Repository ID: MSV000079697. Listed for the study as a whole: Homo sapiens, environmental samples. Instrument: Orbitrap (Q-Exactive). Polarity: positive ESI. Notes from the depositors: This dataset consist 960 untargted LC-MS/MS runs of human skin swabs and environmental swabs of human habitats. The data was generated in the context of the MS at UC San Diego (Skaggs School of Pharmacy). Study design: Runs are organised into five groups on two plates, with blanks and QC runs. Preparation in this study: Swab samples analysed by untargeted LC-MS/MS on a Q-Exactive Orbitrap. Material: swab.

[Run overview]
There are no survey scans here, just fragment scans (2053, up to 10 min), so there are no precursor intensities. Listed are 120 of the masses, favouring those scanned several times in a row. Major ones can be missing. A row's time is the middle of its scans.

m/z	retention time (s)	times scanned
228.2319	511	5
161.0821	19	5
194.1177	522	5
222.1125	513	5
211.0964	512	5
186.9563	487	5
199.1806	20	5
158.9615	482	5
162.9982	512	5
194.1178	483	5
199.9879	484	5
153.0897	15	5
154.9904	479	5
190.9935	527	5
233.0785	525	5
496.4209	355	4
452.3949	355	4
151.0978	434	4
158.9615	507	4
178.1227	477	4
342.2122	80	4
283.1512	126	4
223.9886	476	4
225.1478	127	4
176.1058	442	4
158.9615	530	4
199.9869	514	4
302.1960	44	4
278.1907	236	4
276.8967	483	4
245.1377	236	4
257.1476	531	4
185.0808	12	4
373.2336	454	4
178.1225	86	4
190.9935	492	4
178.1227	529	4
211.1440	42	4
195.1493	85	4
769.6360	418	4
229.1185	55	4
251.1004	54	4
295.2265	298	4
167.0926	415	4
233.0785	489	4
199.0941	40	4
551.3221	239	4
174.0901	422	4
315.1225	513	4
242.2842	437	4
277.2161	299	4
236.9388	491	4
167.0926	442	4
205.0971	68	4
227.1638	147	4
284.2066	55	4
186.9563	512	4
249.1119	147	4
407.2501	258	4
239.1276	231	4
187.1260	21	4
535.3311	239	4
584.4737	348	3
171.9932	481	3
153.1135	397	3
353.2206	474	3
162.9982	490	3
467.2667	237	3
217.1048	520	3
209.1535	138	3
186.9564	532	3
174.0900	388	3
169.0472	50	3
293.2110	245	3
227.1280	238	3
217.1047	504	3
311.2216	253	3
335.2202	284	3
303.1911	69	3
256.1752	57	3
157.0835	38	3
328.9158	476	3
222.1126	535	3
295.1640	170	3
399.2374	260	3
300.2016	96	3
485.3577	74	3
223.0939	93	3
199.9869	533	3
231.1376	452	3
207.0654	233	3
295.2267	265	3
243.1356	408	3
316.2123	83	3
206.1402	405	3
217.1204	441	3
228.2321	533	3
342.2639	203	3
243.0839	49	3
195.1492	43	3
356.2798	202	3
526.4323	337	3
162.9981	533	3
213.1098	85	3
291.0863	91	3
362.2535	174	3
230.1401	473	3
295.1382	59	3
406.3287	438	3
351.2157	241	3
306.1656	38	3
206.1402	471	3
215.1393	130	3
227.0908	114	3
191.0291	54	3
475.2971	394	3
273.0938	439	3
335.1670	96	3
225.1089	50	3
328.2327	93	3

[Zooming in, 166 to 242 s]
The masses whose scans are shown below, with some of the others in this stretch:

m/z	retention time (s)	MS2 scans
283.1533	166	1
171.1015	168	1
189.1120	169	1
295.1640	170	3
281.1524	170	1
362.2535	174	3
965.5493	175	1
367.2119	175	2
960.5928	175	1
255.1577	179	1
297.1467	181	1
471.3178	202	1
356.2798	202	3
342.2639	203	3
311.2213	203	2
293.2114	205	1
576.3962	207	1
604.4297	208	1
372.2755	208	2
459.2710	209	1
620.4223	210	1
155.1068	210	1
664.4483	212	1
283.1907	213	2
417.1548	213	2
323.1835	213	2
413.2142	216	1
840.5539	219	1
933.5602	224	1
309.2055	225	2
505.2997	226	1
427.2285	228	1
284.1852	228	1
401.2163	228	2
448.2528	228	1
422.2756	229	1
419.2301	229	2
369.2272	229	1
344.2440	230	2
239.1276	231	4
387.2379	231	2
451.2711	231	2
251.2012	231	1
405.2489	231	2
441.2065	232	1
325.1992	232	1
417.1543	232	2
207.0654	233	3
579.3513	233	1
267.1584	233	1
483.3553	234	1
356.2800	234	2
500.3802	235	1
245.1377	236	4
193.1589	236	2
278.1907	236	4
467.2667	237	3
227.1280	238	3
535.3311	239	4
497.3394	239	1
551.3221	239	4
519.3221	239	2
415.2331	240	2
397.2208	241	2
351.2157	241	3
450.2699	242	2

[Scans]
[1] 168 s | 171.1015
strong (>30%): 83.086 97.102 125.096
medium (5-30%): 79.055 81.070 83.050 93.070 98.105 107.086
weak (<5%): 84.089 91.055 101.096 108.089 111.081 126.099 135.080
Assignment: Assigned product ions: 97.102 C7H13+, 83.086 C6H11+. Ion formula C9H15O3+; adduct and structure open. (p = 1.00)

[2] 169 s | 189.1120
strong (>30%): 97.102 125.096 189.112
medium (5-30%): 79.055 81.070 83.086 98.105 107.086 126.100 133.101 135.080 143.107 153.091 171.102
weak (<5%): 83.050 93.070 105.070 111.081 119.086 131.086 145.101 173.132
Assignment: Assigned product ions: 125.096 C8H13O+, 107.086 C8H11+, 97.102 C7H13+, 83.086 C6H11+. C9H16O4, seen as [M+H]+. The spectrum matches Azelaic acid, O=C(O)CCCCCCCC(=O)O (MSI level 2). Belongs to Lipids and lipid-like molecules / Fatty Acyls.

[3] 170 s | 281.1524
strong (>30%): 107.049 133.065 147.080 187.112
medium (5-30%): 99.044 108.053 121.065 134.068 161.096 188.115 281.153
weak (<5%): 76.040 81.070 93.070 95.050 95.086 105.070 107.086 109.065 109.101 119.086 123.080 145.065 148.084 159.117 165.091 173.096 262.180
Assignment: Ion formula C19H21O2+; adduct and structure open. (p = 0.98)

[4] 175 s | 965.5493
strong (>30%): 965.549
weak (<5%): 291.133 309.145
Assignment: Ion formula C42H86NaO22+; adduct and structure open. This ion alone may not settle the call.

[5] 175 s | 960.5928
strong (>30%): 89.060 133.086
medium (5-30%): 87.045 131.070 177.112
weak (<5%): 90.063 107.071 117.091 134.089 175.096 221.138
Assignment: [M+NH4]+ of C42H86O22, probably OCCOCCOCCOCCOCCOCCOCCOCCOCCOCCOCCOCCOCCOCCOCCOCCOCCOCCOCCOCCOCCO. (p = 0.77). Likely class: Organooxygen compounds.
Structure candidates for C42H86O22 [M+NH4]+, most likely first:
- OCCOCCOCCOCCOCCOCCOCCOCCOCCOCCOCCOCCOCCOCCOCCOCCOCCOCCOCCOCCOCCO, p=77%
- something else, p=23%

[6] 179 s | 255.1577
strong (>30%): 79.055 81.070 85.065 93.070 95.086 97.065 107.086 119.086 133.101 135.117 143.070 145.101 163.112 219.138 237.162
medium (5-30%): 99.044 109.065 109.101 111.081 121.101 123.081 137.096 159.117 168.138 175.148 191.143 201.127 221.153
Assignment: Formula C14H22O4 ([M+H]+), rings plus double bonds: 4. No structure assigned.

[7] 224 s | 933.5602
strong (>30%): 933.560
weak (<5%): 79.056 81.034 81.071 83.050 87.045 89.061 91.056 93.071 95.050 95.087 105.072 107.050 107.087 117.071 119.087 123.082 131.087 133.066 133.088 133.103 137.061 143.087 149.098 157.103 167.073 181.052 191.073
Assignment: By mass alone: 81.034 C5H5O+.

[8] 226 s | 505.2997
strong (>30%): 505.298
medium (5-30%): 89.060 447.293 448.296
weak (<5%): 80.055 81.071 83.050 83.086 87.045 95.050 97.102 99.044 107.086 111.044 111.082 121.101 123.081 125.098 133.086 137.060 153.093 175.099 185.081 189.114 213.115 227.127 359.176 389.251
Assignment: By mass alone: 133.086 C6H13O3+, 111.044 C6H7O2+, 107.086 C8H11+, 95.050 C6H7O+, 89.060 C4H9O2+.

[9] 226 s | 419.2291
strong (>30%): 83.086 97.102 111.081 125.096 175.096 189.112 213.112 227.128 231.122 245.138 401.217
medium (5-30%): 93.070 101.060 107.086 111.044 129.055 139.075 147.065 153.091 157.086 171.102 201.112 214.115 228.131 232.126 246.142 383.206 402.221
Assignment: Ion formula probably C20H35O9+. This ion alone may not settle the call. (p = 0.50)

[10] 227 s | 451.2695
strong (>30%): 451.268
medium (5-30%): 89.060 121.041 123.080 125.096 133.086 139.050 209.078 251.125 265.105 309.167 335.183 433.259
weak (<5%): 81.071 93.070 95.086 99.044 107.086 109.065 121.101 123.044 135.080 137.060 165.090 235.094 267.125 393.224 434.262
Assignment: Precursor loses H2O to 433.259. By mass alone: 139.050 C6H7N2O2+, 133.086 C6H13O3+, 125.096 C8H13O+, 123.080 C8H11O+, 89.060 C4H9O2+.

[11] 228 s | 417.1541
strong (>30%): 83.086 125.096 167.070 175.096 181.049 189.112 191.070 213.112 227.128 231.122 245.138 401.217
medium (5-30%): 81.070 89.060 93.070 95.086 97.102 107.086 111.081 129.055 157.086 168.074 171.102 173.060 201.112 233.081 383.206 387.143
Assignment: Ion formula probably C22H25O8+. (p = 0.56)

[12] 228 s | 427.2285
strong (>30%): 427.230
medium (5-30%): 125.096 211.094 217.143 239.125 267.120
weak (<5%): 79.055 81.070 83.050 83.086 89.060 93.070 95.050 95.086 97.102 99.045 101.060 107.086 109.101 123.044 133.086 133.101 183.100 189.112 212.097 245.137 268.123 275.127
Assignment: Ion formula probably C20H36NaO8+.

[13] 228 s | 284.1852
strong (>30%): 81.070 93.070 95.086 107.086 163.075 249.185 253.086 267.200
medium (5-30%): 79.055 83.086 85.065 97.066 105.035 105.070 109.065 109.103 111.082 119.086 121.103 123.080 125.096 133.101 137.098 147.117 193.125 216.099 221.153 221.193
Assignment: C15H26NO4+; most likely C15H22O4 as [M+NH4]+. No structure assigned. (p = 0.77)

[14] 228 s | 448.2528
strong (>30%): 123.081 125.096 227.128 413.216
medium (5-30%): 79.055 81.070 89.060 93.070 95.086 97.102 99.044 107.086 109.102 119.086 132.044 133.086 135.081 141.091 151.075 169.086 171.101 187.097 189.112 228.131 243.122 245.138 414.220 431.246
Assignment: Ion formula probably C21H38NO9+.

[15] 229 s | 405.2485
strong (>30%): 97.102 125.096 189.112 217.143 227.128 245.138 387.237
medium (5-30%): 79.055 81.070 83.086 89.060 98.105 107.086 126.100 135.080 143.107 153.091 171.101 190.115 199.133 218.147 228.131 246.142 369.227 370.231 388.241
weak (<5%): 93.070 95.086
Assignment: Ion formula probably C20H37O8+.

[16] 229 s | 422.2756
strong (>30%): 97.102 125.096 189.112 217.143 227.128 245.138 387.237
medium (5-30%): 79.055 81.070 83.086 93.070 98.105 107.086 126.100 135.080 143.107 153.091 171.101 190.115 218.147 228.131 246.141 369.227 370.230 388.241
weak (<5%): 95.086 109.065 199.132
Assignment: Ion formula probably C20H40NO8+.

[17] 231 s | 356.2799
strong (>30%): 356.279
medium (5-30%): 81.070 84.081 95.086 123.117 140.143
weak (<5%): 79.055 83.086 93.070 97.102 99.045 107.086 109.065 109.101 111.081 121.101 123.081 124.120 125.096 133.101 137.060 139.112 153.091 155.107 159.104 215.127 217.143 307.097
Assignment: C20H38NO4+; most likely C20H37NO4 as [M+H]+. No structure assigned. (p = 0.87). Likely class: Fatty Acyls. A better scan would help confirm this.
Structure candidates for C20H37NO4 [M+H]+, most likely first:
- COC(=O)CCCCCCCCC(=O)OC1CC(C)(C)NC(C)(C)C1 (in silico), p=16%
- something else, p=84%

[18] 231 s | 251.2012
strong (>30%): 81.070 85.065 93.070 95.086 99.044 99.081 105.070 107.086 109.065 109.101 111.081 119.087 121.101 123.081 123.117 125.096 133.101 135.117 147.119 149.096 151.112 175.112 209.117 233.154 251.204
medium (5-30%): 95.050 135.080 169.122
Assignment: Fragments: 125.096 C8H13O+, 109.101 C8H13+, 95.086 C7H11+, 81.070 C6H9+. C16H27O2+; most likely C16H26O2 as [M+H]+. No structure assigned. (p = 0.81)

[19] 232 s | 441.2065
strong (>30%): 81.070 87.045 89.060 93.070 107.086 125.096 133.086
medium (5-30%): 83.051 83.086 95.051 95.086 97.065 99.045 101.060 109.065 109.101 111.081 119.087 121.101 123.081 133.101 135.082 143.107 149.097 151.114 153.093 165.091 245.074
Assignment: By mass alone: 133.086 C6H13O3+, 125.096 C8H13O+, 107.086 C8H11+, 89.060 C4H9O2+, 87.045 C4H7O2+.

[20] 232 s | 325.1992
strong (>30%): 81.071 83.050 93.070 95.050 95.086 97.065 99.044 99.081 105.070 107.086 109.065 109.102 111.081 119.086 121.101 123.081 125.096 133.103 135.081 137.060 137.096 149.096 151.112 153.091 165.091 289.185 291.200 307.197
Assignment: By mass alone: 123.081 C8H11O+, 107.086 C8H11+, 99.044 C5H7O2+, 95.086 C7H11+, 93.070 C7H9+.

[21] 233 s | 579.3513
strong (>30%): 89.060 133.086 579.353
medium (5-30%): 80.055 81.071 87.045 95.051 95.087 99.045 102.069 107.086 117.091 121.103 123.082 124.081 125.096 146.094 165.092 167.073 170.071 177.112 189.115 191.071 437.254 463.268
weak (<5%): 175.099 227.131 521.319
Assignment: Ion formula probably C32H51O9+. A better scan would help confirm this. (p = 0.77)

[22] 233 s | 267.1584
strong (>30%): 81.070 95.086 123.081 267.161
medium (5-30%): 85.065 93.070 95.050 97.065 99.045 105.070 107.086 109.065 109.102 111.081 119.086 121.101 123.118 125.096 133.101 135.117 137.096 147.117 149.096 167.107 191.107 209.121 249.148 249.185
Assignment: Ion formula probably C15H23O4+. (p = 0.85)

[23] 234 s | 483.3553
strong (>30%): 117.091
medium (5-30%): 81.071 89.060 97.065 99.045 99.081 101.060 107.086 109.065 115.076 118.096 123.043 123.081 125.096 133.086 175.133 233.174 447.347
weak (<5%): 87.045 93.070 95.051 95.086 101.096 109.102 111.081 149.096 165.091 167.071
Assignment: Ranked ion formulas (unconfirmed): C23H52N2O6P+ 0.09. By mass alone: 133.086 C6H13O3+, 117.091 C6H13O2+, 115.076 C6H11O2+, 99.045 C5H7O2+, 89.060 C4H9O2+.

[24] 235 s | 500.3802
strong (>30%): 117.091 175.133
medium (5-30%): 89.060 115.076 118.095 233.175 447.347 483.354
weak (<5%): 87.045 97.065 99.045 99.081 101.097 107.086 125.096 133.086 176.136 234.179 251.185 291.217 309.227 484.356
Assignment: [M+NH4]+ of C24H50O9, probably PPG (8), CC(O)COC(C)COC(C)COC(C)COC(C)COC(C)COC(C)COC(C)CO. (p = 0.75). Likely class: Organooxygen compounds.
Structure candidates for C24H50O9 [M+NH4]+, most likely first:
- PPG (8), CC(O)COC(C)COC(C)COC(C)COC(C)COC(C)COC(C)COC(C)CO, p=75%
- OCCCOCCCOCCCOCCCOCCCOCCCOCCCOCCCO, p=5%
- CC(O)COC(C)COC(C)COC(C)COCC(C)OCC(C)OCC(C)OCC(C)O, p=4%
- something else, p=16%

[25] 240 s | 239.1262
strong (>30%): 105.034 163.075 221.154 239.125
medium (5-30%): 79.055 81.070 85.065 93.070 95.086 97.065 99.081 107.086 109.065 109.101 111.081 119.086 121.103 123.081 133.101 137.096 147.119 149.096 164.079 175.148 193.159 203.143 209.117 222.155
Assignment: C11H20NaO4+; most likely C11H20O4 as [M+Na]+. No structure assigned. This ion alone may not settle the call. (p = 0.90)

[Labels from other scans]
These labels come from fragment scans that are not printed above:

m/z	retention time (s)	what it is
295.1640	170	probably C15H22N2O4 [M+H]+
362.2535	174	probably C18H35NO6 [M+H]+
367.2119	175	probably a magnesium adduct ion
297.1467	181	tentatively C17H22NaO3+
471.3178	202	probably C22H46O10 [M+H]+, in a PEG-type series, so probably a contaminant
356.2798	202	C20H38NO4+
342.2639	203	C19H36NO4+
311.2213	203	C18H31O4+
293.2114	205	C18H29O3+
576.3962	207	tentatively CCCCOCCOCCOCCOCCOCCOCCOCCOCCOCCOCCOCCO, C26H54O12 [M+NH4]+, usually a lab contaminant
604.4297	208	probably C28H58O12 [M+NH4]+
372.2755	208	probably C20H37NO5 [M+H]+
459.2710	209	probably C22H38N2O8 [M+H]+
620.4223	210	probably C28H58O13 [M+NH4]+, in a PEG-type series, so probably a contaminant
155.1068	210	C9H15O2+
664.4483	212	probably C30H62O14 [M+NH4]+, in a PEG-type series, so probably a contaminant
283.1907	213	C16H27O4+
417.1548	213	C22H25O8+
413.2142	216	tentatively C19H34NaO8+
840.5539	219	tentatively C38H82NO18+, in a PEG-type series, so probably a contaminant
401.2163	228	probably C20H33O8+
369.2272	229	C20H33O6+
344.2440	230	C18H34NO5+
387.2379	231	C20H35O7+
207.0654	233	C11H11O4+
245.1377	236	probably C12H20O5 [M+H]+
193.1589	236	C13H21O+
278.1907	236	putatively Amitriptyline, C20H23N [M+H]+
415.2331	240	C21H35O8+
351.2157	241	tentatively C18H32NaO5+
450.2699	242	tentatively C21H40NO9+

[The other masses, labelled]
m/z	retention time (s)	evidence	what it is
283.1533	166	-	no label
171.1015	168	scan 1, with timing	probably [M+H-H2O]+ of the molecule that gives 189.1120 (putatively Azelaic acid)
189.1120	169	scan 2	putatively Azelaic acid, C9H16O4 [M+H]+
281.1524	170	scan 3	C19H21O2+
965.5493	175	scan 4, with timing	probably [M+Na]+ of the molecule that gives 960.5928 (C42H86O22), usually a lab contaminant
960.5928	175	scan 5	likely OCCOCCOCCOCCOCCOCCOCCOCCOCCOCCOCCOCCOCCOCCOCCOCCOCCOCCOCCOCCOCCO, C42H86O22 [M+NH4]+, usually a lab contaminant
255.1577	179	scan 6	probably C14H22O4 [M+H]+
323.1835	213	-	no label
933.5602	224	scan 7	no label
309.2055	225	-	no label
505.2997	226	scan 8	no label
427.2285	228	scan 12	tentatively C20H36NaO8+
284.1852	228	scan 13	probably C15H22O4 [M+NH4]+
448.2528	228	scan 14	tentatively C21H38NO9+
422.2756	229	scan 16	tentatively C20H40NO8+
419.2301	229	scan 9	tentatively C20H35O9+
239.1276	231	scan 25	probably C11H20O4 [M+Na]+
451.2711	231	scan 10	no label
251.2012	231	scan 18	probably C16H26O2 [M+H]+
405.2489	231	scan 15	tentatively C20H37O8+
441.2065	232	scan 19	no label
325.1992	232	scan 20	no label
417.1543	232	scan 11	tentatively C22H25O8+
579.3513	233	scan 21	tentatively C32H51O9+
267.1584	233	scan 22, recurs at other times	tentatively C15H23O4+ (perhaps background, or a peak's tail)
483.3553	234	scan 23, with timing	probably [M+H]+ of the molecule that gives 500.3802 (likely PPG (8)), usually a lab contaminant
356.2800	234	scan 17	probably C20H37NO4 [M+H]+
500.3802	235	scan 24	likely PPG (8), C24H50O9 [M+NH4]+, usually a lab contaminant
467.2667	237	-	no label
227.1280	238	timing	probably [M+H-H2O]+ of the molecule that gives 245.1377 (C12H20O5)
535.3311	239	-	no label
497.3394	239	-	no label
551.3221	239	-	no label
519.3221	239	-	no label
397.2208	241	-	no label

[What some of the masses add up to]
- At 169 s, 2 masses probably come from one molecule, putatively Azelaic acid (C9H16O4): 189.1120 [M+H]+ and 171.1015 [M+H-H2O]+.
- At 175 s, 2 masses probably come from one molecule, likely OCCOCCOCCOCCOCCOCCOCCOCCOCCOCCOCCOCCOCCOCCOCCOCCOCCOCCOCCOCCOCCO (C42H86O22), usually a lab contaminant: 960.5928 [M+NH4]+ and 965.5493 [M+Na]+.
- At 235 s, 2 masses probably come from one molecule, likely PPG (8) (C24H50O9), usually a lab contaminant: 500.3802 [M+NH4]+ and 483.3553 [M+H]+.
- At 236 s, 2 masses probably come from one molecule, C12H20O5: 245.1377 [M+H]+ and 227.1280 [M+H-H2O]+.